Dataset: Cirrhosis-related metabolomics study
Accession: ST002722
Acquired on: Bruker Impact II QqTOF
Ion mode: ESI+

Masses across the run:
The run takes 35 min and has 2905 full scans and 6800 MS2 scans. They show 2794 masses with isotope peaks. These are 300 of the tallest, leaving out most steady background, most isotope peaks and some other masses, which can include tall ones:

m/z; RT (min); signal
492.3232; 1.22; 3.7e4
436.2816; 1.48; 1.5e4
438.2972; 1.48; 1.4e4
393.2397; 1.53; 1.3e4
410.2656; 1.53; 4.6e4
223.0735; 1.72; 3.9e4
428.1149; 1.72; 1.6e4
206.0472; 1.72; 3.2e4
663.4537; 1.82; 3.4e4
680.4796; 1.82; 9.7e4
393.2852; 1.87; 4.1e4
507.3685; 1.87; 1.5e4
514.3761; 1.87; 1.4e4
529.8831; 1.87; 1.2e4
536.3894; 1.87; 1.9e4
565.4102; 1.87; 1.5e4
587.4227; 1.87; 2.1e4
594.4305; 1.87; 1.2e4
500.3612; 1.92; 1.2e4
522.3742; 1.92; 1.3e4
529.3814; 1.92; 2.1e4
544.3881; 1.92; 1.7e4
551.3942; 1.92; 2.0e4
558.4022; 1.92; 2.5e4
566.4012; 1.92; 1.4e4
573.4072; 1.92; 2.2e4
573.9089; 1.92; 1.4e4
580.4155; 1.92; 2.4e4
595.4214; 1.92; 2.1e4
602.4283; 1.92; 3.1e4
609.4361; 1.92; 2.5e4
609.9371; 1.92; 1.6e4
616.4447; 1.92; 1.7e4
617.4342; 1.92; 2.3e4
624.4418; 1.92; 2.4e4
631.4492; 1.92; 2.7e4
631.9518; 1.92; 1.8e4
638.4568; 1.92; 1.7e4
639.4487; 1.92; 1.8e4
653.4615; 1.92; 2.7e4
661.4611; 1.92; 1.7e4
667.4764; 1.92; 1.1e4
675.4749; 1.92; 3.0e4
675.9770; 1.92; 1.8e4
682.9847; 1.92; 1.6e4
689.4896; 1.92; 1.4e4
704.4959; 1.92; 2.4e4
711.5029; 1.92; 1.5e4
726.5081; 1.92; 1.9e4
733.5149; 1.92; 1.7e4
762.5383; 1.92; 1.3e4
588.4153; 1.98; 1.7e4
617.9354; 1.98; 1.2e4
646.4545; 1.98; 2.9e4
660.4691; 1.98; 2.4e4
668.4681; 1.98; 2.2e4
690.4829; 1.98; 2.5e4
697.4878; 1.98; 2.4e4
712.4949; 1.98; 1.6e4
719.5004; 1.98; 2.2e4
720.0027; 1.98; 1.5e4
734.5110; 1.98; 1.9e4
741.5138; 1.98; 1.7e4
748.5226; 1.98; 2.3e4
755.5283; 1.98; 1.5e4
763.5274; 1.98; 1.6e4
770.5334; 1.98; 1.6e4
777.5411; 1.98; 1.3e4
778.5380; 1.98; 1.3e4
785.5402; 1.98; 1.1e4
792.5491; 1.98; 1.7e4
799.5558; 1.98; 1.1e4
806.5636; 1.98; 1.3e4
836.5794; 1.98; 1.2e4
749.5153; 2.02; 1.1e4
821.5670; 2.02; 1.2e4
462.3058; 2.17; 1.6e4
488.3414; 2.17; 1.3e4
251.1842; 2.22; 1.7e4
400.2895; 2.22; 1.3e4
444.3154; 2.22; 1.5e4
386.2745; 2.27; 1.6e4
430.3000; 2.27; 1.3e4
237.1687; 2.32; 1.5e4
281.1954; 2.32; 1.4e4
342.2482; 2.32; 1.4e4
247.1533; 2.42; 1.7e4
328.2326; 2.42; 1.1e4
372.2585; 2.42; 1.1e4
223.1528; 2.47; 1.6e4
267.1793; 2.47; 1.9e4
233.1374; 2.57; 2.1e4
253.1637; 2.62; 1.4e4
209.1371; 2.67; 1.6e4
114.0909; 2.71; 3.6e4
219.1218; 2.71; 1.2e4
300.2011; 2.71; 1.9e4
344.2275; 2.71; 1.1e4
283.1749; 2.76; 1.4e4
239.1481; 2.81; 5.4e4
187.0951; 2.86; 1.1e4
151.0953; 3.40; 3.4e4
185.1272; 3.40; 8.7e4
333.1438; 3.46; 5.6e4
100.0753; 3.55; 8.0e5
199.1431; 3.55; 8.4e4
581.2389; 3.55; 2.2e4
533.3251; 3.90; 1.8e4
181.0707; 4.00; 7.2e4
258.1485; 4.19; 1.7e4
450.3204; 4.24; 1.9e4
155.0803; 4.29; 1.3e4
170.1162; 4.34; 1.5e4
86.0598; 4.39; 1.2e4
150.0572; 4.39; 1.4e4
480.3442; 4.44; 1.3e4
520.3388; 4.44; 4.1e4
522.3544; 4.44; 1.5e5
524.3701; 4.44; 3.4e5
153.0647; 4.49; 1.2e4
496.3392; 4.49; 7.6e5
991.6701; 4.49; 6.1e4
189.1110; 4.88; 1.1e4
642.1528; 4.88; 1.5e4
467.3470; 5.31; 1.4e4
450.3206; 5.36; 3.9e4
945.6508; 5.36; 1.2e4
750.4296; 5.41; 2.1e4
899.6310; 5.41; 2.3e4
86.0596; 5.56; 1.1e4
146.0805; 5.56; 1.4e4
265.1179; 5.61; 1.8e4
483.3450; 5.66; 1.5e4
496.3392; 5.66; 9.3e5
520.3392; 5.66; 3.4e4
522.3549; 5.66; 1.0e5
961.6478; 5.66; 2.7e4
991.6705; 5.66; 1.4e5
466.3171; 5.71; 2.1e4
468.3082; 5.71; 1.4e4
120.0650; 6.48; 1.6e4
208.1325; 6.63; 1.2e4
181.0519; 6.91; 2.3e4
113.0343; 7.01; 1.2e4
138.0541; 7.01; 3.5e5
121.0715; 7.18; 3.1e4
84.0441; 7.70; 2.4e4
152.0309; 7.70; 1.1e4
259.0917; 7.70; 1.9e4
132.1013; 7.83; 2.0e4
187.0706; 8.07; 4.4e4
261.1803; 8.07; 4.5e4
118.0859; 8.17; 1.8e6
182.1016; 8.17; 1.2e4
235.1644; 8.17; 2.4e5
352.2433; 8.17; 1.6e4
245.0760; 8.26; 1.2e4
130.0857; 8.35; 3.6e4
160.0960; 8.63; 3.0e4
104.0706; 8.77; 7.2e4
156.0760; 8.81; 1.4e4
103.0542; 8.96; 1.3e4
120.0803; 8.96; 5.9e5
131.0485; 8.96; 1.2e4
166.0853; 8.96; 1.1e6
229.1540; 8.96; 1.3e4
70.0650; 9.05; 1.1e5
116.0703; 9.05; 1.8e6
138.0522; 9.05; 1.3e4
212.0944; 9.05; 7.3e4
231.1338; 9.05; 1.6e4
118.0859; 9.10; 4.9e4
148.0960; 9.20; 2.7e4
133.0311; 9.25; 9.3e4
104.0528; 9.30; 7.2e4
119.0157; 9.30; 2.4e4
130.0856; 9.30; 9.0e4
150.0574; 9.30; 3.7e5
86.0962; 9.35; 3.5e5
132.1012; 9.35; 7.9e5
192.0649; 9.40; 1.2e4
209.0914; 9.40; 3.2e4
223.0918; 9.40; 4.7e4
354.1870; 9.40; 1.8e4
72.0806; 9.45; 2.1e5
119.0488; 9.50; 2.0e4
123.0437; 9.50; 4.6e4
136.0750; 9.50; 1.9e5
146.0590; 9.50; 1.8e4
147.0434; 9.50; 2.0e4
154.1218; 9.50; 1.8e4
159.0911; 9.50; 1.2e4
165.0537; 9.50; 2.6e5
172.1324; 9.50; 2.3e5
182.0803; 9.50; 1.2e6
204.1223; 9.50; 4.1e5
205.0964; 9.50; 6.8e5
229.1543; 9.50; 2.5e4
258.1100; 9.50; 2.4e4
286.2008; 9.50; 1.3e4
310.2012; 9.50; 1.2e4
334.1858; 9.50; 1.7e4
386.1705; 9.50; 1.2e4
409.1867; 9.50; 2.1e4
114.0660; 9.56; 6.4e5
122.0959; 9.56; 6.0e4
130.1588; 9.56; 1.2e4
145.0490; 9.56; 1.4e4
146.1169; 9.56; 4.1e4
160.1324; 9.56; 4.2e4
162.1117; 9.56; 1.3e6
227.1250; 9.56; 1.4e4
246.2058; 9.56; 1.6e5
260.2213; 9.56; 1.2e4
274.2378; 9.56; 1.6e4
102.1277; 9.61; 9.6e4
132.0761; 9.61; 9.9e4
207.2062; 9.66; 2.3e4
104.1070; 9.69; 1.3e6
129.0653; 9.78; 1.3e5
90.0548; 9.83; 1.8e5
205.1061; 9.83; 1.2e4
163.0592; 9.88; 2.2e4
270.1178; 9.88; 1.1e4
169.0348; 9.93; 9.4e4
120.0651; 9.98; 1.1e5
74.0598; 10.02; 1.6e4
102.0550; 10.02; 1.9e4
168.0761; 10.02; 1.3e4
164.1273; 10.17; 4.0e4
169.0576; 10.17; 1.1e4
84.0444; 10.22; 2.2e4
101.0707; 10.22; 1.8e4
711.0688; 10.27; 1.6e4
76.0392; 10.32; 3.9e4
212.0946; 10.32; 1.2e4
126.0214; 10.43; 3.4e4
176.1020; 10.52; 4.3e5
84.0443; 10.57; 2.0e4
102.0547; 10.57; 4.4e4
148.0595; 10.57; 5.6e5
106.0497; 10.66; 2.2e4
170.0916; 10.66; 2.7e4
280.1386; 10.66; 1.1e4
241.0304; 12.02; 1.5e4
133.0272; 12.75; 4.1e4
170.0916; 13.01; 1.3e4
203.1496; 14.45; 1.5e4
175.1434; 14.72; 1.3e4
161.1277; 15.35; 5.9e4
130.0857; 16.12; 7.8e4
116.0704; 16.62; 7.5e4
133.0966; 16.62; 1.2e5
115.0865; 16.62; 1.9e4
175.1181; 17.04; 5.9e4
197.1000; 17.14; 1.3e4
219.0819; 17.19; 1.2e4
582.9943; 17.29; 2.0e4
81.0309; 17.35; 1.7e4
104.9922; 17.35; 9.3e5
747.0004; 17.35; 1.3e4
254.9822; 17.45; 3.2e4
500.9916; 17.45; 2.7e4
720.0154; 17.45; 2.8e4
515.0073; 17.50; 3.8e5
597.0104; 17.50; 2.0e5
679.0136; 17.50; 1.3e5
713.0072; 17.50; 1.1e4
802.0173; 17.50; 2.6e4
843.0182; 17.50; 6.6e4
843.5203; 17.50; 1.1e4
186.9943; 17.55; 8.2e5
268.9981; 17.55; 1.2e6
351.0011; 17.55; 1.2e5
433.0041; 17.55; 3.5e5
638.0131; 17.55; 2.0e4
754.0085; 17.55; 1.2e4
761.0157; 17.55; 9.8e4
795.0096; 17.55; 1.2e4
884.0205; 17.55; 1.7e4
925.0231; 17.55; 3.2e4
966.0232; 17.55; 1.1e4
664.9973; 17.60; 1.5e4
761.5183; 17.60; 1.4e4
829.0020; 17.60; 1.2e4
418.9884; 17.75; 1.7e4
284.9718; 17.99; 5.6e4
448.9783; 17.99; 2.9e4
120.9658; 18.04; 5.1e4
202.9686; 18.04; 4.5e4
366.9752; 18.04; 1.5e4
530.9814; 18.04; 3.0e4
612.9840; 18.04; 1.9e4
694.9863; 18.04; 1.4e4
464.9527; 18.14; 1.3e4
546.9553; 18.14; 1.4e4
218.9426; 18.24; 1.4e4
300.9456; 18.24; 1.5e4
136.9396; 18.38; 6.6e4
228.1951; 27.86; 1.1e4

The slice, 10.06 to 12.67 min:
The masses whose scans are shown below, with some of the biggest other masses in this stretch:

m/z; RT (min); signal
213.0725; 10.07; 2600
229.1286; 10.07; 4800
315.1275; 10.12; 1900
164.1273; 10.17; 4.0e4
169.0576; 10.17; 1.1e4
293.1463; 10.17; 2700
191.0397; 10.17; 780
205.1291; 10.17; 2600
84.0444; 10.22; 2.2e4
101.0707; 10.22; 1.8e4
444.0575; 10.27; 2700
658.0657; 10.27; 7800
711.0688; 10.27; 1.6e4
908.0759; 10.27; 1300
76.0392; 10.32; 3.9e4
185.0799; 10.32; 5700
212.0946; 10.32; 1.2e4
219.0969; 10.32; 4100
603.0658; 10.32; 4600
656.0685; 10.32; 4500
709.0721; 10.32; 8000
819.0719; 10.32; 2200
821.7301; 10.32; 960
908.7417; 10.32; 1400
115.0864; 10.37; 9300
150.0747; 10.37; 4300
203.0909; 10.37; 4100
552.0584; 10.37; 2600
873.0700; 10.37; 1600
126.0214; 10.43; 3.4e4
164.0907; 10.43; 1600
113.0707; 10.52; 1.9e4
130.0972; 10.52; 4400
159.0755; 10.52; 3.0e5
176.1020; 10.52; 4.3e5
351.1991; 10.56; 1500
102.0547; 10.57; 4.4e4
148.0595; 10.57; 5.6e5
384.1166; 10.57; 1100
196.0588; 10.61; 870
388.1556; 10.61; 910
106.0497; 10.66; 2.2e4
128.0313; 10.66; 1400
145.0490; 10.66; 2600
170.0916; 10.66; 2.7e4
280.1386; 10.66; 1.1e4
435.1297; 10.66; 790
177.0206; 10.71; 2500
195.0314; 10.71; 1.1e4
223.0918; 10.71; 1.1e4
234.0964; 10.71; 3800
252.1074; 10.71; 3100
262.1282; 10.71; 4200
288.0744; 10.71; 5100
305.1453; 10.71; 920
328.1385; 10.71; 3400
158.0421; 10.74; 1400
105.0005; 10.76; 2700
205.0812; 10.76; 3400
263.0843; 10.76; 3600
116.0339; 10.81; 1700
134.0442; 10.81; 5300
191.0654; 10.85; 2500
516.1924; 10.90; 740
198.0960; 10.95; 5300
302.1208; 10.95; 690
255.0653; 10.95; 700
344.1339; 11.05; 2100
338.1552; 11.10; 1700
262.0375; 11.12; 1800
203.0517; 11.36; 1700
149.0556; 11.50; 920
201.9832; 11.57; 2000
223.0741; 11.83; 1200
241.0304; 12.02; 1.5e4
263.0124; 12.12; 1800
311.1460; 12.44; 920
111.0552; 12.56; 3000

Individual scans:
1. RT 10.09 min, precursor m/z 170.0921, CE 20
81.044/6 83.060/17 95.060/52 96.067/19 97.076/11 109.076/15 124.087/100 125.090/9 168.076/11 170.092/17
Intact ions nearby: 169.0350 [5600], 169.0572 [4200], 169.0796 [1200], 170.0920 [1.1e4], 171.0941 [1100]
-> Likely 1-Methyl-L-histidine, Cn1cnc(CC(N)C(=O)O)c1 (C7H11N3O2, [M+H]+). Estimated probability 0.86. Likely class: Carboxylic acids and derivatives.
Peak assignments: 170.092 C7H12N3O2+ (precursor) | 124.087 C6H10N3+ (CH2O2 lost) | 109.076 C6H9N2+ (CH3NO2 lost) | 97.076 C5H9N2+ (piece *Cc1cn(C)cn1) | 95.060 C5H7N2+ (piece *Cc1cn(C)cn1) | 83.060 C4H7N2+ (piece *c1cn(C)cn1) | 81.044 C4H5N2+ (piece *c1cn(C)cn1)
Structure candidates for C7H11N3O2 [M+H]+, most likely first: 1-Methyl-L-histidine, Cn1cnc(CC(N)C(=O)O)c1 86% | not listed 14%

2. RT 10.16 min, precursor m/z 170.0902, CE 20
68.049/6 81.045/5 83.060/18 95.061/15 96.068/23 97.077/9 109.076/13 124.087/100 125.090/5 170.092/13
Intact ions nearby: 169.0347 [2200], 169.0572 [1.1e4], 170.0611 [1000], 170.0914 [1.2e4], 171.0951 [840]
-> Likely 1-Methyl-L-histidine, Cn1cnc(CC(N)C(=O)O)c1 (C7H11N3O2, [M+H]+). Estimated probability 0.88. Likely class: Carboxylic acids and derivatives.
Peak assignments: 170.092 C7H12N3O2+ (precursor) | 124.087 C6H10N3+ (CH2O2 lost) | 109.076 C6H9N2+ (CH3NO2 lost) | 97.077 C5H9N2+ (piece *Cc1cn(C)cn1) | 95.061 C5H7N2+ (piece *Cc1cn(C)cn1) | 83.060 C4H7N2+ (piece *c1cn(C)cn1) | 81.045 C4H5N2+ (piece *c1cn(C)cn1) | 68.049 C4H6N+
Structure candidates for C7H11N3O2 [M+H]+, most likely first: 1-Methyl-L-histidine, Cn1cnc(CC(N)C(=O)O)c1 88% | not listed 12%

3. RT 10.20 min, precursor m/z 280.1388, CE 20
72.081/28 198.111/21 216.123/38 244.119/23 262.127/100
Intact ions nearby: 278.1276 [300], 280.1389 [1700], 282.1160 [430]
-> Best ion formula, uncertain: C11H22NO7+. Estimated probability 0.58.
Peak assignments: 262.127 C11H20NO6+ (H2O lost) | 244.119 C11H18NO5+ (2 H2O lost) | 216.123 C10H18NO4+ (CH2O2 + H2O lost) | 198.111 C10H16NO3+ | 72.081 C4H10N+
Structure candidates for C11H21NO7 [M+H]+, most likely first: CC(C)C(N)C(=O)OC(C=O)C(O)C(O)C(O)CO 13% | CC(C)C(NCC(=O)C(O)C(O)C(O)CO)C(=O)O 7% | N-(1-deoxy-fructopyranos-1-yl)-valine betaine, CC(C)C(NCC1(O)OCC(O)C(O)C1O)C(=O)O 5% | N-(1-Deoxy-1-fructosyl)valine, CC(C)C(NCC1(O)OC(CO)C(O)C1O)C(=O)O 4% | not listed 71%

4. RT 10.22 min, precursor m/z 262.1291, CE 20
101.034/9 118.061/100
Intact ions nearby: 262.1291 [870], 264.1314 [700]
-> Comes out with scan 3, whose fragments include this mass, so it may be a piece formed before the scan. Without that clue: Best ion formula, uncertain: C11H20NO6+. This ion alone may not settle the call. Estimated probability 0.58.

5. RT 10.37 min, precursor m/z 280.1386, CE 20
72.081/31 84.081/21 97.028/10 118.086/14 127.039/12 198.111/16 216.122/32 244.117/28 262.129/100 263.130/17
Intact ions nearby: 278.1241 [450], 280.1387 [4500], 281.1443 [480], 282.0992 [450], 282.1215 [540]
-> C11H22NO7+; most likely C11H21NO7 as [M+H]+. No structure assigned. Estimated probability 0.97. Likely class: Carboxylic acids and derivatives.
Peak assignments: 262.129 C11H20NO6+ (H2O lost) | 244.117 C11H18NO5+ (2 H2O lost) | 216.122 C10H18NO4+ (CH2O2 + H2O lost) | 198.111 C10H16NO3+ | 127.039 C6H7O3+ | 118.086 C5H12NO2+ | 97.028 C5H5O2+ | 84.081 C5H10N+ | 72.081 C4H10N+
Structure candidates for C11H21NO7 [M+H]+, most likely first: N-(1-Deoxy-1-fructosyl)valine, CC(C)C(NCC1(O)OC(CO)C(O)C1O)C(=O)O 15% | CC(C)C(NCC(=O)C(O)C(O)C(O)CO)C(=O)O 8% | N-(1-deoxy-fructopyranos-1-yl)-valine betaine, CC(C)C(NCC1(O)OCC(O)C(O)C1O)C(=O)O 7% | not listed 70%

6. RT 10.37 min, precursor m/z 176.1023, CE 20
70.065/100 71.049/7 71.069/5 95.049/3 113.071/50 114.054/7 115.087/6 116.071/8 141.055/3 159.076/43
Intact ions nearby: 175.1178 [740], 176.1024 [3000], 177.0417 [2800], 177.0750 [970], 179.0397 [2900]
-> Best structure, with high confidence: Citrulline, NC(=O)NCCCC(N)C(=O)O (C6H13N3O3, [M+H]+). Estimated probability 0.94.
Peak assignments: 159.076 C6H11N2O3+ (NH3 lost) | 116.071 C5H10NO2+ (piece *CCCC(N)C(=O)O) | 115.087 C5H11N2O+ (CH3NO2 lost) | 114.054 C5H8NO2+ (CH6N2O lost) | 113.071 C5H9N2O+ (CH5NO2 lost) | 71.049 C4H7O+ | 70.065 C4H8N+
Structure candidates for C6H13N3O3 [M+H]+, most likely first: Citrulline, NC(=O)NCCCC(N)C(=O)O 94% | not listed 6%

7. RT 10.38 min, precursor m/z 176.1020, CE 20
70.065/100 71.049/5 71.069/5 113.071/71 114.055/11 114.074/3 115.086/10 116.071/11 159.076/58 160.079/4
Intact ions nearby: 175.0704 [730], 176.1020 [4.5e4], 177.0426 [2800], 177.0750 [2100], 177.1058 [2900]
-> Best structure, with high confidence: Citrulline, NC(=O)NCCCC(N)C(=O)O (C6H13N3O3, [M+H]+). Estimated probability 0.94.
Peak assignments: 159.076 C6H11N2O3+ (NH3 lost) | 116.071 C5H10NO2+ (piece *CCCC(N)C(=O)O) | 115.086 C5H11N2O+ (CH3NO2 lost) | 114.055 C5H8NO2+ (CH6N2O lost) | 113.071 C5H9N2O+ (CH5NO2 lost) | 71.049 C4H7O+ | 70.065 C4H8N+
Structure candidates for C6H13N3O3 [M+H]+, most likely first: Citrulline, NC(=O)NCCCC(N)C(=O)O 94% | not listed 6%

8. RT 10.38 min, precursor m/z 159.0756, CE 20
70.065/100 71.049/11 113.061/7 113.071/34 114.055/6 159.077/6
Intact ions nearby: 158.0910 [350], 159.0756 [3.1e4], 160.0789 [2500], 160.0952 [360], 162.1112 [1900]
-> Appears at about the same time as scan 6, and the two masses fit one molecule, C6H13N3O3, as [M+H]+ there and [M+H-NH3]+ here. That would make the ion C6H11N2O3+.
Peak assignments: 159.077 C6H11N2O3+ (precursor) | 114.055 C5H8NO2+ (CH3NO lost) | 113.071 C5H9N2O+ (CH2O2 lost) | 71.049 C4H7O+ (C2H4N2O2 lost) | 70.065 C4H8N+ (C2H3NO3 lost)

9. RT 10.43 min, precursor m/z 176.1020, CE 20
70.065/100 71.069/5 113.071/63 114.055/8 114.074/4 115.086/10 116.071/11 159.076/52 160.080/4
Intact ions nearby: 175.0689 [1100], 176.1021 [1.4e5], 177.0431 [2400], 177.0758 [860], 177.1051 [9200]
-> Best structure, with high confidence: Citrulline, NC(=O)NCCCC(N)C(=O)O (C6H13N3O3, [M+H]+). Estimated probability 0.92. Likely class: Carboxylic acids and derivatives.
Peak assignments: 159.076 C6H11N2O3+ (NH3 lost) | 116.071 C5H10NO2+ (piece *CCCC(N)C(=O)O) | 115.086 C5H11N2O+ (CH3NO2 lost) | 114.055 C5H8NO2+ (CH6N2O lost) | 113.071 C5H9N2O+ (CH5NO2 lost) | 70.065 C4H8N+
Structure candidates for C6H13N3O3 [M+H]+, most likely first: Citrulline, NC(=O)NCCCC(N)C(=O)O 92% | not listed 8%

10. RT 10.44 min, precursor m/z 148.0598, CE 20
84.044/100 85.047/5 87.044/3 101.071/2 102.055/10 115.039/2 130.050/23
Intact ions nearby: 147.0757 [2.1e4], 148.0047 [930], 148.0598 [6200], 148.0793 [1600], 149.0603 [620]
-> Best structure, with high confidence: glutamic acid, NC(CCC(=O)O)C(=O)O (C5H9NO4, [M+H]+). Estimated probability 0.93. Likely class: Carboxylic acids and derivatives.
Peak assignments: 130.050 C5H8NO3+ (H2O lost) | 102.055 C4H8NO2+ (CH2O2 lost) | 84.044 C4H6NO+ (CH2O2 + H2O lost)
Structure candidates for C5H9NO4 [M+H]+, most likely first: glutamic acid, NC(CCC(=O)O)C(=O)O 93% | not listed 7%

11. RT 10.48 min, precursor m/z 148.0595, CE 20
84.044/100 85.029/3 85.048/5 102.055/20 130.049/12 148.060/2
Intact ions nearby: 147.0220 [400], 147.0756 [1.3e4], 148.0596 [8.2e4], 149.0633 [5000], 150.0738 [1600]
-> Best structure, with high confidence: glutamic acid, NC(CCC(=O)O)C(=O)O (C5H9NO4, [M+H]+). Estimated probability 0.94.
Peak assignments: 148.060 C5H10NO4+ (precursor) | 130.049 C5H8NO3+ (H2O lost) | 102.055 C4H8NO2+ (CH2O2 lost) | 84.044 C4H6NO+ (CH2O2 + H2O lost)
Structure candidates for C5H9NO4 [M+H]+, most likely first: glutamic acid, NC(CCC(=O)O)C(=O)O 94% | not listed 6%

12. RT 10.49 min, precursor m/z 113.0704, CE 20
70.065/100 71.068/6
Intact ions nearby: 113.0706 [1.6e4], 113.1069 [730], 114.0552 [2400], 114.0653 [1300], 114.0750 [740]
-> Appears at about the same time as scan 6, whose fragments include this mass, so it may be a piece broken off in the ion source. Without that clue: Composition C5H9N2O+; not identified further. May be an in-source fragment. Estimated probability 0.98.
Peak assignments: 70.065 C4H8N+ (HNCO lost)

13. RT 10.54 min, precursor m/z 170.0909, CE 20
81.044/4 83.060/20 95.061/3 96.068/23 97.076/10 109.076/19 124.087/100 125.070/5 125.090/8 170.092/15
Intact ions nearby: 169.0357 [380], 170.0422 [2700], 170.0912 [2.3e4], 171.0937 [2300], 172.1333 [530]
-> C7H12N3O2+; most likely C7H11N3O2 as [M+H]+. No structure assigned. Estimated probability 0.98. Likely class: Carboxylic acids and derivatives.
Peak assignments: 170.092 C7H12N3O2+ (precursor) | 125.070 C6H9N2O+ (CH3NO lost) | 124.087 C6H10N3+ (CH2O2 lost) | 109.076 C6H9N2+ (CH3NO2 lost) | 97.076 C5H9N2+ (C2H3NO2 lost) | 83.060 C4H7N2+ (C3H5NO2 lost)
Structure candidates for C7H11N3O2 [M+H]+, most likely first: 1-Methyl-L-histidine, Cn1cnc(CC(N)C(=O)O)c1 40% | 3-methylhistidine, Cn1cncc1CC(N)C(=O)O 29% | not listed 31%

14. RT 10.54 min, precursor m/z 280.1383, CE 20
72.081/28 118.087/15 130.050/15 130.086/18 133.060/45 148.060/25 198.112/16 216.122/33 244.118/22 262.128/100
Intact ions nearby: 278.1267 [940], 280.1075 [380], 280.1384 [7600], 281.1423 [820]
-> C11H22NO7+; most likely C11H21NO7 as [M+H]+. No structure assigned. Estimated probability 0.99. Likely class: Carboxylic acids and derivatives.
Peak assignments: 262.128 C11H20NO6+ (H2O lost) | 244.118 C11H18NO5+ (2 H2O lost) | 216.122 C10H18NO4+ (CH2O2 + H2O lost) | 198.112 C10H16NO3+ | 148.060 C5H10NO4+ | 130.086 C6H12NO2+ | 130.050 C5H8NO3+ | 118.087 C5H12NO2+ | 72.081 C4H10N+
Structure candidates for C11H21NO7 [M+H]+, most likely first: N-(1-Deoxy-1-fructosyl)valine, CC(C)C(NCC1(O)OC(CO)C(O)C1O)C(=O)O 15% | N-(1-deoxy-fructopyranos-1-yl)-valine betaine, CC(C)C(NCC1(O)OCC(O)C(O)C1O)C(=O)O 14% | not listed 71%

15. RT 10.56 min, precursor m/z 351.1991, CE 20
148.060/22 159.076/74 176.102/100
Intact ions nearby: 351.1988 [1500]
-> [2M+H]+ of C6H13N3O3; best candidate, uncertain: Citrulline, NC(=O)NCCCC(N)C(=O)O. This ion alone may not settle the call. Estimated probability 0.69.
Peak assignments: 176.102 C6H14N3O3+ | 159.076 C6H11N2O3+

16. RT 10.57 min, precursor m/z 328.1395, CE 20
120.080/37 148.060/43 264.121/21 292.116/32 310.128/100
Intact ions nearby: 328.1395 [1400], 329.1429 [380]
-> C15H22NO7+; most likely C15H21NO7 as [M+H]+. No structure assigned. Estimated probability 0.95. Likely class: Carboxylic acids and derivatives.
Peak assignments: 310.128 C15H20NO6+ (H2O lost) | 292.116 C15H18NO5+ (2 H2O lost) | 264.121 C14H18NO4+ (CH2O2 + H2O lost) | 148.060 C5H10NO4+ | 120.080 C8H10N+

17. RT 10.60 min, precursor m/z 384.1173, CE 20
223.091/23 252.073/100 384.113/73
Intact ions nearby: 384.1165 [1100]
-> [M+H]+ of C14H17N5O8; a weak lead is S-N6-succinyladenosine, O=C(O)CC(Nc1ncnc2c1ncn2C1OC(CO)C(O)C1O)C(=O)O or something close to it. This scan alone may not settle the call. Estimated probability 0.67.
Peak assignments: 384.113 C14H18N5O8+ (precursor) | 252.073 C9H10N5O4+
Structure candidates for C14H17N5O8 [M+H]+, most likely first: S-N6-succinyladenosine, O=C(O)CC(Nc1ncnc2c1ncn2C1OC(CO)C(O)C1O)C(=O)O 14% | not listed 86%

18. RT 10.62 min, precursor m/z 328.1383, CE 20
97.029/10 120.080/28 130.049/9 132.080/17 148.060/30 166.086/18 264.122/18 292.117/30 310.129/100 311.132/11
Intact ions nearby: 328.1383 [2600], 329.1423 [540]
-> C15H22NO7+; most likely C15H21NO7 as [M+H]+. No structure assigned. Estimated probability 0.97. Likely class: Carboxylic acids and derivatives.
Peak assignments: 310.129 C15H20NO6+ (H2O lost) | 292.117 C15H18NO5+ (2 H2O lost) | 264.122 C14H18NO4+ (CH2O2 + H2O lost) | 166.086 C9H12NO2+ | 148.060 C5H10NO4+ | 132.080 C9H10N+ | 130.049 C5H8NO3+ | 120.080 C8H10N+ | 97.029 C5H5O2+

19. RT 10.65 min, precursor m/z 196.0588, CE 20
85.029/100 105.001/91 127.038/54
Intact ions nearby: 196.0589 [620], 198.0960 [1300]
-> Composition C9H10NO4+; not identified further. This scan alone may not settle the call. Estimated probability 0.96.
Peak assignments: 127.038 C6H7O3+ (C3H3NO lost) | 85.029 C4H5O2+

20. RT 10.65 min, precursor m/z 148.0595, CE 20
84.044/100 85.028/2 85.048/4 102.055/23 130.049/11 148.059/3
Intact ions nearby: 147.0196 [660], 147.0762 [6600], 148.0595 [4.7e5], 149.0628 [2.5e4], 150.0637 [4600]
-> Best structure, with high confidence: glutamic acid, NC(CCC(=O)O)C(=O)O (C5H9NO4, [M+H]+). Estimated probability 0.94. Likely class: Carboxylic acids and derivatives.
Peak assignments: 148.059 C5H10NO4+ (precursor) | 130.049 C5H8NO3+ (H2O lost) | 102.055 C4H8NO2+ (CH2O2 lost) | 84.044 C4H6NO+ (CH2O2 + H2O lost)
Structure candidates for C5H9NO4 [M+H]+, most likely first: glutamic acid, NC(CCC(=O)O)C(=O)O 94% | not listed 6%

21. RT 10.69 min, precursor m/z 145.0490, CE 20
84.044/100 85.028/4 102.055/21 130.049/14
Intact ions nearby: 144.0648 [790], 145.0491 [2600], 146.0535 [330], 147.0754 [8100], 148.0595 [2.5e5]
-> Best ion formula, uncertain: C6H9O4+. The call may need more than this one scan. Some main peaks are unassigned, so the spectrum may be mixed.

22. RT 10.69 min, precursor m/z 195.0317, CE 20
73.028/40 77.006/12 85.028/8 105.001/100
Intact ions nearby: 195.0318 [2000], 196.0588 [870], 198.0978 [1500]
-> C6H11O5S+; most likely C6H10O5S as [M+H]+. No structure assigned. Estimated probability 0.97.
Peak assignments: 105.001 C3H5O2S+ (C3H6O3 lost) | 85.028 C4H5O2+ | 77.006 C2H5OS+ | 73.028 C3H5O2+
Structure candidates for C6H10O5S [M+H]+, most likely first: 3-(2-carboxyethylsulfinyl)propanoic acid, O=C(O)CCS(=O)CCC(=O)O 41% | not listed 59%

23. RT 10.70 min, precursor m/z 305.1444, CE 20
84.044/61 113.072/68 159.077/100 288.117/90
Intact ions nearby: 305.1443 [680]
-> C11H21N4O6+; most likely C11H20N4O6 as [M+H]+. No structure assigned. Estimated probability 0.94. Likely class: Carboxylic acids and derivatives.
Peak assignments: 288.117 C11H18N3O6+ (NH3 lost) | 159.077 C6H11N2O3+ | 113.072 C5H9N2O+ | 84.044 C4H6NO+
Structure candidates for C11H20N4O6 [M+H]+, most likely first: gamma-glutamylcitrulline, NC(=O)NCCCC(NC(=O)CCC(N)C(=O)O)C(=O)O 48% | not listed 52%

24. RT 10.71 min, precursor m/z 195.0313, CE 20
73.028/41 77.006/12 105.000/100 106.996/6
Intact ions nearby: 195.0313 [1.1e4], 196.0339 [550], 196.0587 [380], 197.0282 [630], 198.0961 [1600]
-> C6H11O5S+; most likely C6H10O5S as [M+H]+. No structure assigned. Estimated probability 0.97.
Peak assignments: 105.000 C3H5O2S+ (C3H6O3 lost) | 77.006 C2H5OS+ | 73.028 C3H5O2+
Structure candidates for C6H10O5S [M+H]+, most likely first: 3-(2-carboxyethylsulfinyl)propanoic acid, O=C(O)CCS(=O)CCC(=O)O 41% | not listed 59%

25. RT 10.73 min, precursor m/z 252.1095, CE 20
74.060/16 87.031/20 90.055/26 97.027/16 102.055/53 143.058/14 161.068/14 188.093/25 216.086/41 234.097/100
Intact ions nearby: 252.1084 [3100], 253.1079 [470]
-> C9H18NO7+; most likely C9H17NO7 as [M+H]+. No structure assigned. Estimated probability 0.97. Likely class: Carboxylic acids and derivatives.
Peak assignments: 234.097 C9H16NO6+ (H2O lost) | 216.086 C9H14NO5+ (2 H2O lost) | 188.093 C8H14NO4+ (CH2O2 + H2O lost) | 102.055 C4H8NO2+ | 97.027 C5H5O2+ | 90.055 C3H8NO2+ | 74.060 C3H8NO+
Structure candidates for C9H17NO7 [M+H]+, most likely first: N-(1-Deoxy-1-fructosyl)alanine, CC(NCC1(O)OC(CO)C(O)C1O)C(=O)O 21% | N-(1-deoxy-fructopyranos-1-yl)-alanine betaine, CC(NCC1(O)OCC(O)C(O)C1O)C(=O)O 16% | CC(NC(C=O)C(O)C(O)C(O)CO)C(=O)O 14% | CC(NCC(=O)C(O)C(O)C(O)CO)C(=O)O 4% | not listed 45%

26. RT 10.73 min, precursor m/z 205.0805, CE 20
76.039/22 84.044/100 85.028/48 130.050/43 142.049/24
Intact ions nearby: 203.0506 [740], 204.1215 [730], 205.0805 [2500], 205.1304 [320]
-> C7H13N2O5+; most likely C7H12N2O5 as [M+H]+. No structure assigned. Estimated probability 1.00. Likely class: Carboxylic acids and derivatives.
Peak assignments: 142.049 C6H8NO3+ (CH5NO2 lost) | 130.050 C5H8NO3+ (C2H5NO2 lost) | 85.028 C4H5O2+ | 84.044 C4H6NO+ | 76.039 C2H6NO2+

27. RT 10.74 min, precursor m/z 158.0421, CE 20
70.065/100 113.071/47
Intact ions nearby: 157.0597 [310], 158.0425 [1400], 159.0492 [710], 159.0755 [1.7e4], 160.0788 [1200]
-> Composition C6H8NO4+; not identified further. Estimated probability 0.95.
Peak assignments: 70.065 C4H8N+ (C2O4 lost)

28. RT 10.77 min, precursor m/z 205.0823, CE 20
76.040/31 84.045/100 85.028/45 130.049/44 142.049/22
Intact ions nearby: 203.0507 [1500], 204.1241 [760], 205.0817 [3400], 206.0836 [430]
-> C7H13N2O5+; most likely C7H12N2O5 as [M+H]+. No structure assigned. Estimated probability 1.00. Likely class: Carboxylic acids and derivatives.
Peak assignments: 142.049 C6H8NO3+ (CH5NO2 lost) | 130.049 C5H8NO3+ (C2H5NO2 lost) | 85.028 C4H5O2+ | 84.045 C4H6NO+ | 76.040 C2H6NO2+

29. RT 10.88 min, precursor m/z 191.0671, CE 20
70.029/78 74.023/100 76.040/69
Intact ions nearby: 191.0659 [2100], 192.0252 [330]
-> [M+H]+ of C6H10N2O5; best candidate, uncertain: H-ASP(GLY-OH)-OH, NC(CC(=O)NCC(=O)O)C(=O)O. Estimated probability 0.57.
Peak assignments: 76.040 C2H6NO2+ | 74.023 C2H4NO2+ | 70.029 C3H4NO+
Structure candidates for C6H10N2O5 [M+H]+, most likely first: H-ASP(GLY-OH)-OH, NC(CC(=O)NCC(=O)O)C(=O)O 57% | NC(CC(=O)O)C(=O)NCC(=O)O 8% | not listed 35%

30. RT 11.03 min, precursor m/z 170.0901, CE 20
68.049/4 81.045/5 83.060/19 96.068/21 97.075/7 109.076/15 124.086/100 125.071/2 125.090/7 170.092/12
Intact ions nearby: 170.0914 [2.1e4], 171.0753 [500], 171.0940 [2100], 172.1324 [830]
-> Likely 1-Methyl-L-histidine, Cn1cnc(CC(N)C(=O)O)c1 (C7H11N3O2, [M+H]+). Estimated probability 0.72. Likely class: Carboxylic acids and derivatives.
Peak assignments: 170.092 C7H12N3O2+ (precursor) | 124.086 C6H10N3+ (CH2O2 lost) | 109.076 C6H9N2+ (CH3NO2 lost) | 97.075 C5H9N2+ (piece *Cc1cn(C)cn1) | 83.060 C4H7N2+ (piece *c1cn(C)cn1) | 81.045 C4H5N2+ (piece *c1cn(C)cn1)
Structure candidates for C7H11N3O2 [M+H]+, most likely first: 1-Methyl-L-histidine, Cn1cnc(CC(N)C(=O)O)c1 72% | 3-methylhistidine, Cn1cncc1CC(N)C(=O)O 4% | 2-amino-3-(2-methyl-1H-imidazol-5-yl)propanoic acid, Cc1ncc(CC(N)C(=O)O)[nH]1 3% | not listed 21%

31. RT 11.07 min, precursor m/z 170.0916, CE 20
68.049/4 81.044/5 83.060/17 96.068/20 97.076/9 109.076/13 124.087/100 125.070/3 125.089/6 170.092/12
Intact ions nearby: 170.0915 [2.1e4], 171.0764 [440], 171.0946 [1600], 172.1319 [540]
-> C7H12N3O2+; most likely C7H11N3O2 as [M+H]+. No structure assigned. Estimated probability 0.99. Likely class: Carboxylic acids and derivatives.
Peak assignments: 170.092 C7H12N3O2+ (precursor) | 124.087 C6H10N3+ (CH2O2 lost) | 109.076 C6H9N2+ (CH3NO2 lost) | 97.076 C5H9N2+ (C2H3NO2 lost) | 83.060 C4H7N2+ (C3H5NO2 lost) | 81.044 C4H5N2+ (C3H7NO2 lost)
Structure candidates for C7H11N3O2 [M+H]+, most likely first: 1-Methyl-L-histidine, Cn1cnc(CC(N)C(=O)O)c1 40% | 3-methylhistidine, Cn1cncc1CC(N)C(=O)O 29% | not listed 31%

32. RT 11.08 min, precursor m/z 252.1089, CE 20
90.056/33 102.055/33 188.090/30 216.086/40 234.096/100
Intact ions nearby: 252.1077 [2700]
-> C9H18NO7+; most likely C9H17NO7 as [M+H]+. No structure assigned. Estimated probability 0.99. Likely class: Carboxylic acids and derivatives.
Peak assignments: 234.096 C9H16NO6+ (H2O lost) | 216.086 C9H14NO5+ (2 H2O lost) | 188.090 C8H14NO4+ (CH2O2 + H2O lost) | 102.055 C4H8NO2+ | 90.056 C3H8NO2+
Structure candidates for C9H17NO7 [M+H]+, most likely first: N-(1-Deoxy-1-fructosyl)alanine, CC(NCC1(O)OC(CO)C(O)C1O)C(=O)O 21% | N-(1-deoxy-fructopyranos-1-yl)-alanine betaine, CC(NCC1(O)OCC(O)C(O)C1O)C(=O)O 16% | CC(NC(C=O)C(O)C(O)C(O)CO)C(=O)O 14% | CC(NCC(=O)C(O)C(O)C(O)CO)C(=O)O 4% | not listed 45%

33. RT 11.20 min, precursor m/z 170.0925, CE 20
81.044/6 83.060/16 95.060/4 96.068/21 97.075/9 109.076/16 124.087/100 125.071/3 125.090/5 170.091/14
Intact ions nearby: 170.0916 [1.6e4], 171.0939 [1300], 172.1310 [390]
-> C7H12N3O2+; most likely C7H11N3O2 as [M+H]+. No structure assigned. Estimated probability 0.99. Likely class: Carboxylic acids and derivatives.
Peak assignments: 170.091 C7H12N3O2+ (precursor) | 124.087 C6H10N3+ (CH2O2 lost) | 109.076 C6H9N2+ (CH3NO2 lost) | 97.075 C5H9N2+ (C2H3NO2 lost) | 95.060 C5H7N2+ (C2H5NO2 lost) | 83.060 C4H7N2+ (C3H5NO2 lost) | 81.044 C4H5N2+ (C3H7NO2 lost)
Structure candidates for C7H11N3O2 [M+H]+, most likely first: 1-Methyl-L-histidine, Cn1cnc(CC(N)C(=O)O)c1 40% | 3-methylhistidine, Cn1cncc1CC(N)C(=O)O 29% | not listed 31%

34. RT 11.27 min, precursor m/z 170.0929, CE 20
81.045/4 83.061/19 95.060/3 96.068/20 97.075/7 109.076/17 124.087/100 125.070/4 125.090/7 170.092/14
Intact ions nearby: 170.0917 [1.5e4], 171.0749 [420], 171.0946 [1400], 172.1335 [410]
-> C7H12N3O2+; most likely C7H11N3O2 as [M+H]+. No structure assigned. Estimated probability 0.99.
Peak assignments: 170.092 C7H12N3O2+ (precursor) | 125.070 C6H9N2O+ (CH3NO lost) | 124.087 C6H10N3+ (CH2O2 lost) | 109.076 C6H9N2+ (CH3NO2 lost) | 97.075 C5H9N2+ (C2H3NO2 lost) | 83.061 C4H7N2+ (C3H5NO2 lost) | 81.045 C4H5N2+ (C3H7NO2 lost)
Structure candidates for C7H11N3O2 [M+H]+, most likely first: 1-Methyl-L-histidine, Cn1cnc(CC(N)C(=O)O)c1 40% | 3-methylhistidine, Cn1cncc1CC(N)C(=O)O 29% | not listed 31%

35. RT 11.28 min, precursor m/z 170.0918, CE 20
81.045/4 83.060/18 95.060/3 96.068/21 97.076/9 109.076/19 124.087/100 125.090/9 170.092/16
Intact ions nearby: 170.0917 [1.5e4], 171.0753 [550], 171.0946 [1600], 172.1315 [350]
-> C7H12N3O2+; most likely C7H11N3O2 as [M+H]+. No structure assigned. Estimated probability 0.99. Likely class: Carboxylic acids and derivatives.
Peak assignments: 170.092 C7H12N3O2+ (precursor) | 124.087 C6H10N3+ (CH2O2 lost) | 109.076 C6H9N2+ (CH3NO2 lost) | 97.076 C5H9N2+ (C2H3NO2 lost) | 83.060 C4H7N2+ (C3H5NO2 lost) | 81.045 C4H5N2+ (C3H7NO2 lost)
Structure candidates for C7H11N3O2 [M+H]+, most likely first: 1-Methyl-L-histidine, Cn1cnc(CC(N)C(=O)O)c1 40% | 3-methylhistidine, Cn1cncc1CC(N)C(=O)O 29% | not listed 31%

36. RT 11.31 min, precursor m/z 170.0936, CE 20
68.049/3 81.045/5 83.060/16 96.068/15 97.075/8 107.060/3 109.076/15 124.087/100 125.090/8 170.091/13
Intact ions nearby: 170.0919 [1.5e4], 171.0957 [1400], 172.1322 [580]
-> Likely 1-Methyl-L-histidine, Cn1cnc(CC(N)C(=O)O)c1 (C7H11N3O2, [M+H]+). Estimated probability 0.80. Likely class: Carboxylic acids and derivatives. This scan alone may not settle the call.
Peak assignments: 170.091 C7H12N3O2+ (precursor) | 124.087 C6H10N3+ (CH2O2 lost) | 109.076 C6H9N2+ (CH3NO2 lost) | 97.075 C5H9N2+ (piece *Cc1cn(C)cn1) | 83.060 C4H7N2+ (piece *c1cn(C)cn1) | 81.045 C4H5N2+ (piece *c1cn(C)cn1)
Structure candidates for C7H11N3O2 [M+H]+, most likely first: 1-Methyl-L-histidine, Cn1cnc(CC(N)C(=O)O)c1 80% | not listed 20%

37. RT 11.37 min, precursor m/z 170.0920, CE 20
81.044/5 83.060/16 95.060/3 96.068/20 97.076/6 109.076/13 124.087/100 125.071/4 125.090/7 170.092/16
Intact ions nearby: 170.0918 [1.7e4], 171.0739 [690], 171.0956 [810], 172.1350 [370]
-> C7H12N3O2+; most likely C7H11N3O2 as [M+H]+. No structure assigned. Estimated probability 0.99. Likely class: Carboxylic acids and derivatives.
Peak assignments: 170.092 C7H12N3O2+ (precursor) | 124.087 C6H10N3+ (CH2O2 lost) | 109.076 C6H9N2+ (CH3NO2 lost) | 97.076 C5H9N2+ (C2H3NO2 lost) | 83.060 C4H7N2+ (C3H5NO2 lost) | 81.044 C4H5N2+ (C3H7NO2 lost)
Structure candidates for C7H11N3O2 [M+H]+, most likely first: 1-Methyl-L-histidine, Cn1cnc(CC(N)C(=O)O)c1 40% | 3-methylhistidine, Cn1cncc1CC(N)C(=O)O 29% | not listed 31%

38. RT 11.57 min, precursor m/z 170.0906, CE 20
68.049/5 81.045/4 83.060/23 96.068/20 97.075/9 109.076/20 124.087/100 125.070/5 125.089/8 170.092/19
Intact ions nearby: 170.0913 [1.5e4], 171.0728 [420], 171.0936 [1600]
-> Likely 1-Methyl-L-histidine, Cn1cnc(CC(N)C(=O)O)c1 (C7H11N3O2, [M+H]+). Estimated probability 0.72. Likely class: Carboxylic acids and derivatives.
Peak assignments: 170.092 C7H12N3O2+ (precursor) | 125.070 C6H9N2O+ (CH3NO lost) | 124.087 C6H10N3+ (CH2O2 lost) | 109.076 C6H9N2+ (CH3NO2 lost) | 97.075 C5H9N2+ (piece *Cc1cn(C)cn1) | 83.060 C4H7N2+ (piece *c1cn(C)cn1) | 68.049 C4H6N+
Structure candidates for C7H11N3O2 [M+H]+, most likely first: 1-Methyl-L-histidine, Cn1cnc(CC(N)C(=O)O)c1 72% | 3-methylhistidine, Cn1cncc1CC(N)C(=O)O 4% | 2-amino-3-(2-methyl-1H-imidazol-5-yl)propanoic acid, Cc1ncc(CC(N)C(=O)O)[nH]1 3% | not listed 21%

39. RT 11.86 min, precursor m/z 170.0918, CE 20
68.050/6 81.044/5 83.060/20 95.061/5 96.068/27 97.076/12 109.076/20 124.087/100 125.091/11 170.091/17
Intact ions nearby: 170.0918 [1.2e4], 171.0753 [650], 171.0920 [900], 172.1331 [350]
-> C7H12N3O2+; most likely C7H11N3O2 as [M+H]+. No structure assigned. Estimated probability 0.98. Likely class: Carboxylic acids and derivatives.
Peak assignments: 170.091 C7H12N3O2+ (precursor) | 124.087 C6H10N3+ (CH2O2 lost) | 109.076 C6H9N2+ (CH3NO2 lost) | 97.076 C5H9N2+ (C2H3NO2 lost) | 95.061 C5H7N2+ (C2H5NO2 lost) | 83.060 C4H7N2+ (C3H5NO2 lost) | 81.044 C4H5N2+ (C3H7NO2 lost) | 68.050 C4H6N+
Structure candidates for C7H11N3O2 [M+H]+, most likely first: 1-Methyl-L-histidine, Cn1cnc(CC(N)C(=O)O)c1 39% | 3-methylhistidine, Cn1cncc1CC(N)C(=O)O 29% | not listed 32%

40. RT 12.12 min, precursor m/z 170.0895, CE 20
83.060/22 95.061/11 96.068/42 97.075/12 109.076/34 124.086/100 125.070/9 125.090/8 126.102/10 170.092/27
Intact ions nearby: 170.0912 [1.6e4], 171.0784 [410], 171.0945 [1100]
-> [M+H]+ of C7H11N3O2; best candidate, uncertain: 3-methylhistidine, Cn1cncc1CC(N)C(=O)O. Estimated probability 0.59. Likely class: Carboxylic acids and derivatives.
Peak assignments: 170.092 C7H12N3O2+ (precursor) | 126.102 C6H12N3+ (CO2 lost) | 125.070 C6H9N2O+ (CH3NO lost) | 124.086 C6H10N3+ (CH2O2 lost) | 109.076 C6H9N2+ (CH3NO2 lost) | 97.075 C5H9N2+ (C2H3NO2 lost) | 95.061 C5H7N2+ (C2H5NO2 lost) | 83.060 C4H7N2+ (C3H5NO2 lost)
Structure candidates for C7H11N3O2 [M+H]+, most likely first: 3-methylhistidine, Cn1cncc1CC(N)C(=O)O 59% | 1-Methyl-L-histidine, Cn1cnc(CC(N)C(=O)O)c1 19% | not listed 22%

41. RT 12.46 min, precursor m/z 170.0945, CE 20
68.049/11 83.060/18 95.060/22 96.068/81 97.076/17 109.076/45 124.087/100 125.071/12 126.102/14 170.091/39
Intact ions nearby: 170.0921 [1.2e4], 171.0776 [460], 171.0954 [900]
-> C7H12N3O2+; most likely C7H11N3O2 as [M+H]+. No structure assigned. Estimated probability 0.90. Likely class: Carboxylic acids and derivatives.
Peak assignments: 170.091 C7H12N3O2+ (precursor) | 126.102 C6H12N3+ (CO2 lost) | 125.071 C6H9N2O+ (CH3NO lost) | 124.087 C6H10N3+ (CH2O2 lost) | 109.076 C6H9N2+ (CH3NO2 lost) | 97.076 C5H9N2+ (C2H3NO2 lost) | 95.060 C5H7N2+ (C2H5NO2 lost) | 83.060 C4H7N2+ (C3H5NO2 lost) | 68.049 C4H6N+
Structure candidates for C7H11N3O2 [M+H]+, most likely first: 1-Methyl-L-histidine, Cn1cnc(CC(N)C(=O)O)c1 29% | 3-methylhistidine, Cn1cncc1CC(N)C(=O)O 12% | not listed 59%

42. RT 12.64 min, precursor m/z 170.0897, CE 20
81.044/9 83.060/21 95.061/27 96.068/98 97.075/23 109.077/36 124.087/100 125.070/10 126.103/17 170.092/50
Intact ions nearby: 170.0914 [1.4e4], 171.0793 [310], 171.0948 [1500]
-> [M+H]+ of C7H11N3O2; best candidate, uncertain: 3-methylhistidine, Cn1cncc1CC(N)C(=O)O. Estimated probability 0.59. Likely class: Carboxylic acids and derivatives.
Peak assignments: 170.092 C7H12N3O2+ (precursor) | 126.103 C6H12N3+ (CO2 lost) | 125.070 C6H9N2O+ (CH3NO lost) | 124.087 C6H10N3+ (CH2O2 lost) | 109.077 C6H9N2+ (CH3NO2 lost) | 97.075 C5H9N2+ (C2H3NO2 lost) | 95.061 C5H7N2+ (C2H5NO2 lost) | 83.060 C4H7N2+ (C3H5NO2 lost) | 81.044 C4H5N2+ (C3H7NO2 lost)
Structure candidates for C7H11N3O2 [M+H]+, most likely first: 3-methylhistidine, Cn1cncc1CC(N)C(=O)O 59% | 1-Methyl-L-histidine, Cn1cnc(CC(N)C(=O)O)c1 19% | not listed 22%

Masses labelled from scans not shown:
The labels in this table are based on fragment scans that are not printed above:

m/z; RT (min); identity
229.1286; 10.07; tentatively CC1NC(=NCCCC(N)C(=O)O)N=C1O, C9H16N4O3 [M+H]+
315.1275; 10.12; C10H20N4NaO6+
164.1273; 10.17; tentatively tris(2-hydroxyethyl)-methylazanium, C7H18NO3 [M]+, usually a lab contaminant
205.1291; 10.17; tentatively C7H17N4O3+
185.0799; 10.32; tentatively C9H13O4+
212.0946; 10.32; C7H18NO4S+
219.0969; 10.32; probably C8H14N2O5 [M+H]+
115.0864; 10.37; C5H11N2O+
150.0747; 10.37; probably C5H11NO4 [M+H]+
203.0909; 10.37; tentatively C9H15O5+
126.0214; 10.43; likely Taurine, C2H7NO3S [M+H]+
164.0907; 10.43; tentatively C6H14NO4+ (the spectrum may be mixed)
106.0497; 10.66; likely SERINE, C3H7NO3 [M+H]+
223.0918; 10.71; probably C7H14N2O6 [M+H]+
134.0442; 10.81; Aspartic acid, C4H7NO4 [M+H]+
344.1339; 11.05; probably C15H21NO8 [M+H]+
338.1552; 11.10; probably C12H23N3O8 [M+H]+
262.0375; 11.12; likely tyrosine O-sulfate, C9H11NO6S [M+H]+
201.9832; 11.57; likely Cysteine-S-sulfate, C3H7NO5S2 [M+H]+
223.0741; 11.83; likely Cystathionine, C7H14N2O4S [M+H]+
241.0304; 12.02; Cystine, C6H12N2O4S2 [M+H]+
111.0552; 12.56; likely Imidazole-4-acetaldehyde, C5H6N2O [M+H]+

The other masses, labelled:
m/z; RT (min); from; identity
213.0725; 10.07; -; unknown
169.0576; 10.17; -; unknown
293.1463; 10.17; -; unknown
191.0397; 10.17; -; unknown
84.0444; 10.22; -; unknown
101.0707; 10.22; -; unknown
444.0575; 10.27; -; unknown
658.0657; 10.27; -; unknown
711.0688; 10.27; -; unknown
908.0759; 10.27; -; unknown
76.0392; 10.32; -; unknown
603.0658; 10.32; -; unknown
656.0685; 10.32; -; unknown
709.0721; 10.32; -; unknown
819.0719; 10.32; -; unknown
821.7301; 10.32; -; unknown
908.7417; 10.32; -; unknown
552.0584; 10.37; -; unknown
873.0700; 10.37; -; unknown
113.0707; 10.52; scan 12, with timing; C5H9N2O+, probably an in-source fragment of the molecule that gives 176.1020 (Citrulline)
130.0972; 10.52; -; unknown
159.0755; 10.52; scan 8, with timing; probably [M+H-NH3]+ of the molecule that gives 176.1020 (Citrulline)
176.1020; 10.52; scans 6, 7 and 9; Citrulline, C6H13N3O3 [M+H]+
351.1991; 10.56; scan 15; tentatively Citrulline, C6H13N3O3 [2M+H]+
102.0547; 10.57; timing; probably an in-source fragment of the molecule that gives 148.0595 (glutamic acid)
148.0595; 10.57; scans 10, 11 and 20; glutamic acid, C5H9NO4 [M+H]+
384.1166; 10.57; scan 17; tentatively S-N6-succinyladenosine or an isomer, C14H17N5O8 [M+H]+
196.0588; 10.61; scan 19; probably C9H10NO4+
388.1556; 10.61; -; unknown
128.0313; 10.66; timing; probably [M+Na]+ of the molecule that gives 106.0497 (likely SERINE)
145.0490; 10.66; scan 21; tentatively C6H9O4+ (the spectrum may be mixed)
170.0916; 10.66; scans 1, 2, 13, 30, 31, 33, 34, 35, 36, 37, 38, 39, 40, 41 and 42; likely 1-Methyl-L-histidine, C7H11N3O2 [M+H]+
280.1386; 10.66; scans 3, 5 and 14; probably C11H21NO7 [M+H]+
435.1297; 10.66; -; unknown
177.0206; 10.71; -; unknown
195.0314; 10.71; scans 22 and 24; probably C6H10O5S [M+H]+
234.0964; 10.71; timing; probably [M+H-H2O]+ of the molecule that gives 252.1074 (C9H17NO7)
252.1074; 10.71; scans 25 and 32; probably C9H17NO7 [M+H]+
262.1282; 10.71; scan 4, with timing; C11H20NO6+, probably an in-source fragment of the molecule that gives 280.1386 (C11H21NO7)
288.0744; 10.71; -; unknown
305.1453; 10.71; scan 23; probably C11H20N4O6 [M+H]+
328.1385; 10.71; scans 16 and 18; probably C15H21NO7 [M+H]+
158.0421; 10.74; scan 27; C6H8NO4+
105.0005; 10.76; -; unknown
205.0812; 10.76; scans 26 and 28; probably C7H12N2O5 [M+H]+
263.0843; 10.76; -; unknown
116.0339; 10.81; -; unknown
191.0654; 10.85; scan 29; tentatively H-ASP(GLY-OH)-OH, C6H10N2O5 [M+H]+
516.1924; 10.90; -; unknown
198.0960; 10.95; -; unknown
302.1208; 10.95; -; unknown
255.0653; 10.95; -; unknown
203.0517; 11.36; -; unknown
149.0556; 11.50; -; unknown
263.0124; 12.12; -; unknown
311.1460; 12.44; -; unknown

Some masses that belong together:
- At 10.52 min, 3 masses probably come from one molecule, Citrulline (C6H13N3O3): 176.1020 [M+H]+, 159.0755 [M+H-NH3]+ and 113.0707 fragment.
- At 10.57 min, 2 masses probably come from one molecule, glutamic acid (C5H9NO4): 148.0595 [M+H]+ and 102.0547 fragment.
- At 10.66 min, 2 masses probably come from one molecule, likely SERINE (C3H7NO3): 106.0497 [M+H]+ and 128.0313 [M+Na]+.
- At 10.66 min, 2 masses probably come from one molecule, C11H21NO7: 280.1386 [M+H]+ and 262.1282 fragment.
- At 10.71 min, 2 masses probably come from one molecule, C9H17NO7: 252.1074 [M+H]+ and 234.0964 [M+H-H2O]+.